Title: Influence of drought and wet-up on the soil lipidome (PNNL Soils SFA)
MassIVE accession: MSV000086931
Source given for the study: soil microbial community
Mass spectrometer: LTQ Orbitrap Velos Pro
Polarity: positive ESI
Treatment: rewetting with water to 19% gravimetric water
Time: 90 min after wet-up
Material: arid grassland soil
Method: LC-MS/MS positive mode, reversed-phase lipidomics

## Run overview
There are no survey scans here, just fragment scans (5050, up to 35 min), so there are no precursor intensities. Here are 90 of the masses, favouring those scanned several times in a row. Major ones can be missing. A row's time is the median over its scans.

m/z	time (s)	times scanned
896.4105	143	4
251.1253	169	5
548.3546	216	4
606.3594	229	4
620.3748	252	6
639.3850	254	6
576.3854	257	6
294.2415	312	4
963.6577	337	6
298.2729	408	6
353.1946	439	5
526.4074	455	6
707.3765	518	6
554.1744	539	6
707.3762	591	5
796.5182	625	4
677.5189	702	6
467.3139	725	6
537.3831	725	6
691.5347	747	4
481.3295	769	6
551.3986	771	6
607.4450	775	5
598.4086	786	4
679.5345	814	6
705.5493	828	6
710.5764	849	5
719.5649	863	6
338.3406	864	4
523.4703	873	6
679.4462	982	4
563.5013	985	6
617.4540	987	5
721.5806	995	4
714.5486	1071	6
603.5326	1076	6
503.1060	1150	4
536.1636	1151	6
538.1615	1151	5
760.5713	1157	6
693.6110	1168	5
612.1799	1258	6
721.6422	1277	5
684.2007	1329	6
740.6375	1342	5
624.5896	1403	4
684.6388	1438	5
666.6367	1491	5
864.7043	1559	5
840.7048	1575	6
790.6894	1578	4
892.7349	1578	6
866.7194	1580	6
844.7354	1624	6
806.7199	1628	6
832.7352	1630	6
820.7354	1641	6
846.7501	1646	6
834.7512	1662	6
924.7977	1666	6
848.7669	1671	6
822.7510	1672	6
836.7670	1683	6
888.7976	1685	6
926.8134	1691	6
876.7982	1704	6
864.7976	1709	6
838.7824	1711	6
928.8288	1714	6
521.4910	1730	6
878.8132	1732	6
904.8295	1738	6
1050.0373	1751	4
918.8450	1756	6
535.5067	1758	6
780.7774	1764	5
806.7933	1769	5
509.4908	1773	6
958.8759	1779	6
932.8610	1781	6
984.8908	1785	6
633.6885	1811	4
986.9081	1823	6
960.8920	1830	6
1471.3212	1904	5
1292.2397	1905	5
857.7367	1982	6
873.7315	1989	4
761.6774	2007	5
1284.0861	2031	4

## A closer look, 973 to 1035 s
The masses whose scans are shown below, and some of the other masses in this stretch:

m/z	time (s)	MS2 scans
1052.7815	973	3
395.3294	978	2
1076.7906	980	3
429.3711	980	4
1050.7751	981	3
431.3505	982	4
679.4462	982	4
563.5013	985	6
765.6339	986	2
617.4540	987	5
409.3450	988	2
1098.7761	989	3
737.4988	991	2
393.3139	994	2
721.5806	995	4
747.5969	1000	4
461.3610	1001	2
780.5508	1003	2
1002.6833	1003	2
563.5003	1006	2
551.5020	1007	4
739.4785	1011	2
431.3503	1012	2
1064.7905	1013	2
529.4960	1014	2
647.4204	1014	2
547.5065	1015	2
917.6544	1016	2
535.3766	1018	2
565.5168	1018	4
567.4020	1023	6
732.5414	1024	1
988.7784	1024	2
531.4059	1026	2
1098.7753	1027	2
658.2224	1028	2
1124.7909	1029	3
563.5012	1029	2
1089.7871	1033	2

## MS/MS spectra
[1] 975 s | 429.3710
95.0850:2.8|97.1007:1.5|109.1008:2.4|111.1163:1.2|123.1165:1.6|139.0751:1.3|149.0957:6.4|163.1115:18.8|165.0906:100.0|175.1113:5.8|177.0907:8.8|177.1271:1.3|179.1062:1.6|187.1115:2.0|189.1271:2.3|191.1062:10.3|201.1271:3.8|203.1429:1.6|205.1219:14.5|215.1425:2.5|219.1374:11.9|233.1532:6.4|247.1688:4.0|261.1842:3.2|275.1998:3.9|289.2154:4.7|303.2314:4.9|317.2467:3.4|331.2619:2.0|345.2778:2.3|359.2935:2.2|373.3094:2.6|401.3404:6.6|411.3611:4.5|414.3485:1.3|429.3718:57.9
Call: Ion formula C29H49O2+; adduct and structure open.
Peaks: 149.0957: C10H13O+; 163.1115: C11H15O+; 165.0906: C10H13O2+; 175.1113: C12H15O+; 177.0907: C11H13O2+; 191.1062: C12H15O2+; 205.1219: C13H17O2+; 219.1374: C14H19O2+; 233.1532: C15H21O2+ (loss of C14H28); 247.1688: C16H23O2+ (loss of C13H26); 289.2154: C19H29O2+ (loss of C10H20); 303.2314: C20H31O2+ (loss of C9H18); 401.3404: C27H45O2+ (loss of C2H4); 411.3611: C29H47O+ (loss of H2O); 429.3718: precursor

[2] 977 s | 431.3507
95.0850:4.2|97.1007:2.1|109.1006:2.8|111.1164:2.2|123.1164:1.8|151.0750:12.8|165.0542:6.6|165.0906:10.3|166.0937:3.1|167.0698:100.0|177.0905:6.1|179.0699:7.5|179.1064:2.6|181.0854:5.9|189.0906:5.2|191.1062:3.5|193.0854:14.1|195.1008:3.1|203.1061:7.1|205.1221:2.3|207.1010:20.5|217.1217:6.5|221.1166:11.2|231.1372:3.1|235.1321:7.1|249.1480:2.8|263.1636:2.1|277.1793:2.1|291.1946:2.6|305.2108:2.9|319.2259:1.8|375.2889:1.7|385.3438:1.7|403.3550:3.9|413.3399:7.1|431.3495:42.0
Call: Ion formula C28H47O3+; adduct and structure open.
Peaks: 95.0850: C7H11+; 151.0750: C9H11O2+; 165.0542: C9H9O3+; 165.0906: C10H13O2+; 167.0698: C9H11O3+; 177.0905: C11H13O2+; 179.0699: C10H11O3+; 181.0854: C10H13O3+; 189.0906: C12H13O2+; 193.0854: C11H13O3+; 203.1061: C13H15O2+; 207.1010: C12H15O3+; 217.1217: C14H17O2+; 221.1166: C13H17O3+; 235.1321: C14H19O3+ (loss of C14H28); 413.3399: C28H45O2+ (loss of H2O); 431.3495: precursor

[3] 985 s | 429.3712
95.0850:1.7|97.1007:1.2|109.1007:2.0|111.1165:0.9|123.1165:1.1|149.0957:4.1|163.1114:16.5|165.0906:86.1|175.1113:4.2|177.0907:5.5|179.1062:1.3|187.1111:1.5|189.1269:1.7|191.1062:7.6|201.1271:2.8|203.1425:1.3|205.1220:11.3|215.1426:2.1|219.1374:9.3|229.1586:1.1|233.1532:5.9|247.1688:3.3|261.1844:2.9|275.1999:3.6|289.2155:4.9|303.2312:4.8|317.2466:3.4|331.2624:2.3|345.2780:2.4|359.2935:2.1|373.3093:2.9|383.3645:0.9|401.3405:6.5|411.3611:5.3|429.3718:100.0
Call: Ion formula C29H49O2+; adduct and structure open.
Peaks: 149.0957: C10H13O+; 163.1114: C11H15O+; 165.0906: C10H13O2+; 175.1113: C12H15O+; 177.0907: C11H13O2+; 191.1062: C12H15O2+; 205.1220: C13H17O2+; 219.1374: C14H19O2+; 233.1532: C15H21O2+ (loss of C14H28); 275.1999: C18H27O2+ (loss of C11H22); 289.2155: C19H29O2+ (loss of C10H20); 303.2312: C20H31O2+ (loss of C9H18); 401.3405: C27H45O2+ (loss of C2H4); 411.3611: C29H47O+ (loss of H2O); 429.3718: precursor

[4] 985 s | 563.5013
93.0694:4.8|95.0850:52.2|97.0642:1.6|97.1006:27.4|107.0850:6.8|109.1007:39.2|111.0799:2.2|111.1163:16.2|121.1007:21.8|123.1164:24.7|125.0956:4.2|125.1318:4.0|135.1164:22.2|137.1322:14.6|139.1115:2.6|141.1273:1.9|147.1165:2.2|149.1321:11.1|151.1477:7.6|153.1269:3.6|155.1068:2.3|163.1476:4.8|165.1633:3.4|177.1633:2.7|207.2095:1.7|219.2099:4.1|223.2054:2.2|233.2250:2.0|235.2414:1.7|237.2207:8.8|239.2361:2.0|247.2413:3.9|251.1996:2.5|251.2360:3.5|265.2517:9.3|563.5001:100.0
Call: Ion formula C36H67O4+; adduct and structure open.
Peaks: 93.0694: C7H9+; 95.0850: C7H11+; 97.1006: C7H13+; 107.0850: C8H11+; 109.1007: C8H13+; 111.0799: C7H11O+; 111.1163: C8H15+; 121.1007: C9H13+; 123.1164: C9H15+; 125.0956: C8H13O+; 125.1318: C9H17+; 135.1164: C10H15+; 137.1322: C10H17+; 139.1115: C9H15O+; 147.1165: C11H15+; 149.1321: C11H17+; 151.1477: C11H19+; 153.1269: C10H17O+; 155.1068: C9H15O2+; 163.1476: C12H19+; 165.1633: C12H21+; 177.1633: C13H21+; 219.2099: C16H27+; 223.2054: C15H27O+; 237.2207: C16H29O+; 247.2413: C18H31+; 251.1996: C16H27O2+; 251.2360: C17H31O+; 265.2517: C18H33O+; 563.5001: precursor

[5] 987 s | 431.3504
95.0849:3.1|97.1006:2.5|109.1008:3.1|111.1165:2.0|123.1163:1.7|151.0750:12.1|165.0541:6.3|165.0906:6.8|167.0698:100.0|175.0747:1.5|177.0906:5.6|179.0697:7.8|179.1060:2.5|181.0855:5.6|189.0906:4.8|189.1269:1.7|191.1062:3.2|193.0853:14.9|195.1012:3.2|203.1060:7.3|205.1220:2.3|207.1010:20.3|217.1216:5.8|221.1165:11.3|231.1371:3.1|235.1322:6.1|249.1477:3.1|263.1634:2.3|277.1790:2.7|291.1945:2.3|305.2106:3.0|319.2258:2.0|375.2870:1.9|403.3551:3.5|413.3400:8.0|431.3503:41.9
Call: Ion formula C28H47O3+; adduct and structure open.
Peaks: 151.0750: C9H11O2+; 165.0541: C9H9O3+; 165.0906: C10H13O2+; 167.0698: C9H11O3+; 177.0906: C11H13O2+; 179.0697: C10H11O3+; 181.0855: C10H13O3+; 189.0906: C12H13O2+; 193.0853: C11H13O3+; 203.1060: C13H15O2+; 207.1010: C12H15O3+; 217.1216: C14H17O2+; 221.1165: C13H17O3+; 235.1322: C14H19O3+ (loss of C14H28); 413.3400: C28H45O2+ (loss of H2O); 431.3503: precursor

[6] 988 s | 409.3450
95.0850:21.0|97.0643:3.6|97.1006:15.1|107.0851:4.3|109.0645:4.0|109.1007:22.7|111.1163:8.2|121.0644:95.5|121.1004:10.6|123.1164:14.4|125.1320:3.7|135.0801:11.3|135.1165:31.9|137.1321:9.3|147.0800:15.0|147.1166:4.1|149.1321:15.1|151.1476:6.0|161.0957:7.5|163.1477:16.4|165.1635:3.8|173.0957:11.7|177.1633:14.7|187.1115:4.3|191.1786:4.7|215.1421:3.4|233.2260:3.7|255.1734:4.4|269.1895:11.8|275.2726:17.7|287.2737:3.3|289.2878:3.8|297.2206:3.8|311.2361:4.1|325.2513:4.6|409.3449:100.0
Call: Ion formula C29H45O+; adduct and structure open.
Peaks: 95.0850: C7H11+; 97.1006: C7H13+; 107.0851: C8H11+; 109.0645: C7H9O+; 109.1007: C8H13+; 111.1163: C8H15+; 121.0644: C8H9O+; 121.1004: C9H13+; 123.1164: C9H15+; 135.0801: C9H11O+; 135.1165: C10H15+; 137.1321: C10H17+; 147.0800: C10H11O+; 147.1166: C11H15+; 149.1321: C11H17+; 151.1476: C11H19+; 161.0957: C11H13O+; 163.1477: C12H19+; 173.0957: C12H13O+; 177.1633: C13H21+; 187.1115: C13H15O+; 191.1786: C14H23+; 255.1734: C18H23O+ (loss of C11H22); 269.1895: C19H25O+ (loss of C10H20); 275.2726: C20H35+ (loss of C9H10O); 311.2361: C22H31O+ (loss of C7H14); 325.2513: C23H33O+ (loss of C6H12); 409.3449: precursor

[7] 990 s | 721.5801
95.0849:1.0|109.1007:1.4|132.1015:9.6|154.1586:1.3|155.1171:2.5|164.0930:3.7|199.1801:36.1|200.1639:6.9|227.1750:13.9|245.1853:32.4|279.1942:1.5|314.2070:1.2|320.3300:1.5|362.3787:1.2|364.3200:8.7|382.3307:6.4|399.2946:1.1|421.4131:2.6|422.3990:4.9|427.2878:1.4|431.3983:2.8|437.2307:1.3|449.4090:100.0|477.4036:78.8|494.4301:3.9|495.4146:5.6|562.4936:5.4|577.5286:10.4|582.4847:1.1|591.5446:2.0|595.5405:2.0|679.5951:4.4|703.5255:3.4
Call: Small ions: 132.1015 C6H14NO2+. Candidate ion formulas, none certain: C41H77N4O6+, score 0.08.

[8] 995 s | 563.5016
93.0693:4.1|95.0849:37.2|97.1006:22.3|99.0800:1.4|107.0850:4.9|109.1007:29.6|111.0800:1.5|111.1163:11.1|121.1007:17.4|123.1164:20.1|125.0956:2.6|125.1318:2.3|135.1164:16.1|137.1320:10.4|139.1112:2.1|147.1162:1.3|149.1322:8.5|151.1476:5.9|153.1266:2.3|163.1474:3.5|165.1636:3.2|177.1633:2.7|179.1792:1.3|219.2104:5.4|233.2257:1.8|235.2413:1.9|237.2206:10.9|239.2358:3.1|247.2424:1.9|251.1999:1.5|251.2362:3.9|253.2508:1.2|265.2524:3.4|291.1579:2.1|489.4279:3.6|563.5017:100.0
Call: Ion formula C36H67O4+; adduct and structure open. Likely class: Glycerolipids.
Peaks: 93.0693: C7H9+; 95.0849: C7H11+; 97.1006: C7H13+; 107.0850: C8H11+; 109.1007: C8H13+; 111.1163: C8H15+; 121.1007: C9H13+; 123.1164: C9H15+; 125.0956: C8H13O+; 125.1318: C9H17+; 135.1164: C10H15+; 137.1320: C10H17+; 139.1112: C9H15O+; 149.1322: C11H17+; 151.1476: C11H19+; 153.1266: C10H17O+; 163.1474: C12H19+; 165.1636: C12H21+; 177.1633: C13H21+; 219.2104: C16H27+; 233.2257: C17H29+; 235.2413: C17H31+; 237.2206: C16H29O+; 239.2358: C16H31O+; 251.1999: C16H27O2+; 251.2362: C17H31O+; 265.2524: C18H33O+; 489.4279: C32H57O3+ (loss of C4H10O); 563.5017: precursor

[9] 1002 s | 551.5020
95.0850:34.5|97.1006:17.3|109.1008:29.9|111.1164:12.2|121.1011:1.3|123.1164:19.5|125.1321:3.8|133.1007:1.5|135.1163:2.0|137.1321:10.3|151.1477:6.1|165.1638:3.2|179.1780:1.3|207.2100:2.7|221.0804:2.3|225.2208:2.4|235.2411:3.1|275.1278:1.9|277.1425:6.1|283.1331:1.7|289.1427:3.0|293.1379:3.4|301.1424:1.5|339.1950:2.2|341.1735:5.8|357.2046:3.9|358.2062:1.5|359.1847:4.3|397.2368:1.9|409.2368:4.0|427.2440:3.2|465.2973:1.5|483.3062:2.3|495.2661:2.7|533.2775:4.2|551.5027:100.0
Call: Tentative composition C35H67O4+. Likely class: Glycerolipids. A better scan would help confirm this.
Peaks: 95.0850: C7H11+; 97.1006: C7H13+; 109.1008: C8H13+; 111.1164: C8H15+; 123.1164: C9H15+; 125.1321: C9H17+; 133.1007: C10H13+; 135.1163: C10H15+; 137.1321: C10H17+; 151.1477: C11H19+; 165.1638: C12H21+; 207.2100: C15H27+; 225.2208: C15H29O+; 235.2411: C17H31+; 551.5027: precursor

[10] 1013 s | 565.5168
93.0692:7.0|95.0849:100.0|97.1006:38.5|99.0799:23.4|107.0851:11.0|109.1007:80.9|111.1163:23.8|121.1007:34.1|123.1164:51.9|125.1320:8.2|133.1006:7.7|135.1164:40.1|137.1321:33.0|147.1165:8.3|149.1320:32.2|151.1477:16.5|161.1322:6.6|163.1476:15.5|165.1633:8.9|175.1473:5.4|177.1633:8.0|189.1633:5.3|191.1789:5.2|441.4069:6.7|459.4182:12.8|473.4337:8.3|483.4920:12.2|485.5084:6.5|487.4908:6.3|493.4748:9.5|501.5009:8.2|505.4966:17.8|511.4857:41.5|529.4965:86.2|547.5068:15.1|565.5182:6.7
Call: Ion formula C36H69O4+; adduct and structure open.
Peaks: 93.0692: C7H9+; 95.0849: C7H11+; 97.1006: C7H13+; 99.0799: C6H11O+; 107.0851: C8H11+; 109.1007: C8H13+; 111.1163: C8H15+; 121.1007: C9H13+; 123.1164: C9H15+; 125.1320: C9H17+; 133.1006: C10H13+; 135.1164: C10H15+; 137.1321: C10H17+; 147.1165: C11H15+; 149.1320: C11H17+; 151.1477: C11H19+; 161.1322: C12H17+; 163.1476: C12H19+; 165.1633: C12H21+; 175.1473: C13H19+; 177.1633: C13H21+; 189.1633: C14H21+; 191.1789: C14H23+; 483.4920: C35H63+; 485.5084: C35H65+ (loss of CH4O4); 493.4748: C36H61+; 501.5009: C35H65O+ (loss of CH2O2 + H2O); 505.4966: C34H65O2+ (loss of C2H4O2); 511.4857: C36H63O+ (loss of 3 H2O); 529.4965: C36H65O2+ (loss of 2 H2O); 547.5068: C36H67O3+ (loss of H2O); 565.5182: precursor

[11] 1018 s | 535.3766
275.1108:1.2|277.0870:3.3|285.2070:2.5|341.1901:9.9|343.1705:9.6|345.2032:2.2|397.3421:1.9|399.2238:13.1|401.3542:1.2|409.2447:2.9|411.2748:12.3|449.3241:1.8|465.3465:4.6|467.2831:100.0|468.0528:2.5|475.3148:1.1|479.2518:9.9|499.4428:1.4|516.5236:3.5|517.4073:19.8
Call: Tentative composition C35H51O4+. A better scan would help confirm this. Much of the strong signal is not assigned to this ion.

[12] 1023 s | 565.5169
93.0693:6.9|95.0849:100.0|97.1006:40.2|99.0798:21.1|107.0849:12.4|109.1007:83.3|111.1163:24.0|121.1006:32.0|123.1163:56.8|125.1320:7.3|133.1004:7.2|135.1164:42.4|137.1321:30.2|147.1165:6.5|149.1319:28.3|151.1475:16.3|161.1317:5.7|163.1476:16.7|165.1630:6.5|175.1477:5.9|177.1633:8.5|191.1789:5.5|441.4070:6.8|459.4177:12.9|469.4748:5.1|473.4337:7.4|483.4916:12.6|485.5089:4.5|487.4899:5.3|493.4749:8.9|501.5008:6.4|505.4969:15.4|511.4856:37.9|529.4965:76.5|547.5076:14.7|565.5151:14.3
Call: Ion formula C36H69O4+; adduct and structure open.
Peaks: 93.0693: C7H9+; 95.0849: C7H11+; 97.1006: C7H13+; 99.0798: C6H11O+; 107.0849: C8H11+; 109.1007: C8H13+; 111.1163: C8H15+; 121.1006: C9H13+; 123.1163: C9H15+; 125.1320: C9H17+; 133.1004: C10H13+; 135.1164: C10H15+; 137.1321: C10H17+; 147.1165: C11H15+; 149.1319: C11H17+; 151.1475: C11H19+; 161.1317: C12H17+; 163.1476: C12H19+; 165.1630: C12H21+; 175.1477: C13H19+; 177.1633: C13H21+; 191.1789: C14H23+; 469.4748: C34H61+; 483.4916: C35H63+; 493.4749: C36H61+; 501.5008: C35H65O+ (loss of CH2O2 + H2O); 505.4969: C34H65O2+ (loss of C2H4O2); 511.4856: C36H63O+ (loss of 3 H2O); 529.4965: C36H65O2+ (loss of 2 H2O); 547.5076: C36H67O3+ (loss of H2O); 565.5151: precursor

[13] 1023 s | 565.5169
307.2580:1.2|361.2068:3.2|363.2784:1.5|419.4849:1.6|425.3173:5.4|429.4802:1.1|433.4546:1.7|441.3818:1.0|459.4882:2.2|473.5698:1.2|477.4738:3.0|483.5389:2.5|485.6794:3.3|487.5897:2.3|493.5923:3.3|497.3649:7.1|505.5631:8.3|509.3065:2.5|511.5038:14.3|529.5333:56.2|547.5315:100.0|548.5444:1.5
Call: Tentative composition C36H69O4+. Much of the strong signal is not assigned to this ion.

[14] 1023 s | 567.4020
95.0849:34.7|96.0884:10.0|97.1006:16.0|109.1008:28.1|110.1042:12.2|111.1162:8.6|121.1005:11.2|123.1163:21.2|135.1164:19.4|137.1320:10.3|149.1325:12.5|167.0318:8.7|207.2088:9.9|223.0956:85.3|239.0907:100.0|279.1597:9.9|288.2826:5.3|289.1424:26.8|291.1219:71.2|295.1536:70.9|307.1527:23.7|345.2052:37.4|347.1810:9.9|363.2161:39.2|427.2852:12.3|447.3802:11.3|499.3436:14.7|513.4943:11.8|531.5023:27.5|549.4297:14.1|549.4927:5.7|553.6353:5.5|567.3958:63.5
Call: Likely formula C36H54O5 ([M+H]+, ion C36H55O5+).
Peaks: 95.0849: C7H11+; 97.1006: C7H13+; 109.1008: C8H13+; 111.1162: C8H15+; 121.1005: C9H13+; 123.1163: C9H15+; 135.1164: C10H15+; 137.1320: C10H17+; 149.1325: C11H17+; 223.0956: C12H15O4+; 239.0907: C12H15O5+; 289.1424: C17H21O4+; 291.1219: C16H19O5+; 295.1536: C16H23O5+; 307.1527: C17H23O5+; 345.2052: C21H29O4+; 363.2161: C21H31O5+; 447.3802: C29H51O3+ (loss of C7H4O2); 567.3958: precursor

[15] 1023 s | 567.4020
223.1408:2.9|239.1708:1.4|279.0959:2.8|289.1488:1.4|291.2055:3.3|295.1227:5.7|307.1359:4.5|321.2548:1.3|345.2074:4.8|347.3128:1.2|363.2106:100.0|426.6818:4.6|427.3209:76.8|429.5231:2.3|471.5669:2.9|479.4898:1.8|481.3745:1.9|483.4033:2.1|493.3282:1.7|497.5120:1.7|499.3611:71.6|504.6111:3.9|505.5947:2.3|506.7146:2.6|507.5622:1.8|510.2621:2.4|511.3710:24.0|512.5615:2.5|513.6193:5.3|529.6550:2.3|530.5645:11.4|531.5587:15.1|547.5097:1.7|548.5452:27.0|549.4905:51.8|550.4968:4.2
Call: Tentative composition C36H55O5+. Much of the strong signal is not assigned to this ion.

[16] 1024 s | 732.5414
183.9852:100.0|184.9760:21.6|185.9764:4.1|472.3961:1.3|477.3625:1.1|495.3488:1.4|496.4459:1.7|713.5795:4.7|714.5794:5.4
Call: Tentative composition C40H77NO8P+. What was isolated is the M+2 isotope of that ion.

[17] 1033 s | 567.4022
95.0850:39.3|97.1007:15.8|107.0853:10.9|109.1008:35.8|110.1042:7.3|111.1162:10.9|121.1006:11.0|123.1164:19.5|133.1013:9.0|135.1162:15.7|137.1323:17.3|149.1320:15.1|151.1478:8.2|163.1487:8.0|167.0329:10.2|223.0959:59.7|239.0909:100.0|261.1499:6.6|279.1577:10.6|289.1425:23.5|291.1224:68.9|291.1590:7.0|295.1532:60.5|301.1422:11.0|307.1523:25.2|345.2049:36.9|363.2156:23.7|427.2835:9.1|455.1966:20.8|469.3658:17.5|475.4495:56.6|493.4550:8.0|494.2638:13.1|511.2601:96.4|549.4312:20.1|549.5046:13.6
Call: Likely formula C36H54O5 ([M+H]+, ion C36H55O5+).
Peaks: 95.0850: C7H11+; 97.1007: C7H13+; 107.0853: C8H11+; 109.1008: C8H13+; 111.1162: C8H15+; 121.1006: C9H13+; 123.1164: C9H15+; 133.1013: C10H13+; 135.1162: C10H15+; 137.1323: C10H17+; 149.1320: C11H17+; 151.1478: C11H19+; 167.0329: C8H7O4+; 223.0959: C12H15O4+; 239.0909: C12H15O5+; 279.1577: C16H23O4+; 289.1425: C17H21O4+; 291.1224: C16H19O5+; 291.1590: C17H23O4+; 295.1532: C16H23O5+; 301.1422: C18H21O4+; 307.1523: C17H23O5+; 345.2049: C21H29O4+; 363.2156: C21H31O5+; 427.2835: C27H39O4+ (loss of C9H16O); 469.3658: C31H49O3+ (loss of C5H6O2)

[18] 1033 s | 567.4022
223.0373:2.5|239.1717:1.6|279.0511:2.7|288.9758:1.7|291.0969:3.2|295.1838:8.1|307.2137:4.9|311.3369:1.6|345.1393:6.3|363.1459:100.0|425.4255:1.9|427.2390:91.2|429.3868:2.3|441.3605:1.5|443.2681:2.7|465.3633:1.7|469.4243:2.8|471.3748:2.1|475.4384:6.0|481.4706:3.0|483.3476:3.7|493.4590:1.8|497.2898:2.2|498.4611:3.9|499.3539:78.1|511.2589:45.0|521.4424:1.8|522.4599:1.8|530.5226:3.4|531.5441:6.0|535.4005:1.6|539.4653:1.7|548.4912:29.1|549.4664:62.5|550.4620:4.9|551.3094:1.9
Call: Tentative composition C36H55O5+. Much of the strong signal is not assigned to this ion.

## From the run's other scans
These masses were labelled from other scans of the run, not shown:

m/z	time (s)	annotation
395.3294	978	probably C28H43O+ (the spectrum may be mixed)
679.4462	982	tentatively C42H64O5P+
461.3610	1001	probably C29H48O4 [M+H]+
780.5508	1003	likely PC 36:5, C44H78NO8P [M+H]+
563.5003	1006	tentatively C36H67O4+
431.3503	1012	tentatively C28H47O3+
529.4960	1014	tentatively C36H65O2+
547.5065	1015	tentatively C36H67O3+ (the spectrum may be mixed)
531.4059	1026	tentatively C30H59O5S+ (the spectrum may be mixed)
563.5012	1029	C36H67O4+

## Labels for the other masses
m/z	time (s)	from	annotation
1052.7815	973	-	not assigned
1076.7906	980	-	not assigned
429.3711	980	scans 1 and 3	C29H49O2+
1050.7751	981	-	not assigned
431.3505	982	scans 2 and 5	C28H47O3+
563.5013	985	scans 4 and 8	C36H67O4+
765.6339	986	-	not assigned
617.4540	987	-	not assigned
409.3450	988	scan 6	C29H45O+
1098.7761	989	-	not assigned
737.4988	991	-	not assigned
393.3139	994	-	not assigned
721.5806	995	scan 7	not assigned
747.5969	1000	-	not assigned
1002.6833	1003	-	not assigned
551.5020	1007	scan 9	tentatively C35H67O4+
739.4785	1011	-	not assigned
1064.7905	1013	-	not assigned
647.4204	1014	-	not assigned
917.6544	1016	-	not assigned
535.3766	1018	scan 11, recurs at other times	tentatively C35H51O4+ (the spectrum may be mixed) (perhaps background, or a peak's tail)
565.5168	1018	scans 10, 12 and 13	C36H69O4+
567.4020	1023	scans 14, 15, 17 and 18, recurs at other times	probably C36H54O5 [M+H]+ (perhaps background, or a peak's tail)
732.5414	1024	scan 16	perhaps an isotope peak of C40H77NO8P+
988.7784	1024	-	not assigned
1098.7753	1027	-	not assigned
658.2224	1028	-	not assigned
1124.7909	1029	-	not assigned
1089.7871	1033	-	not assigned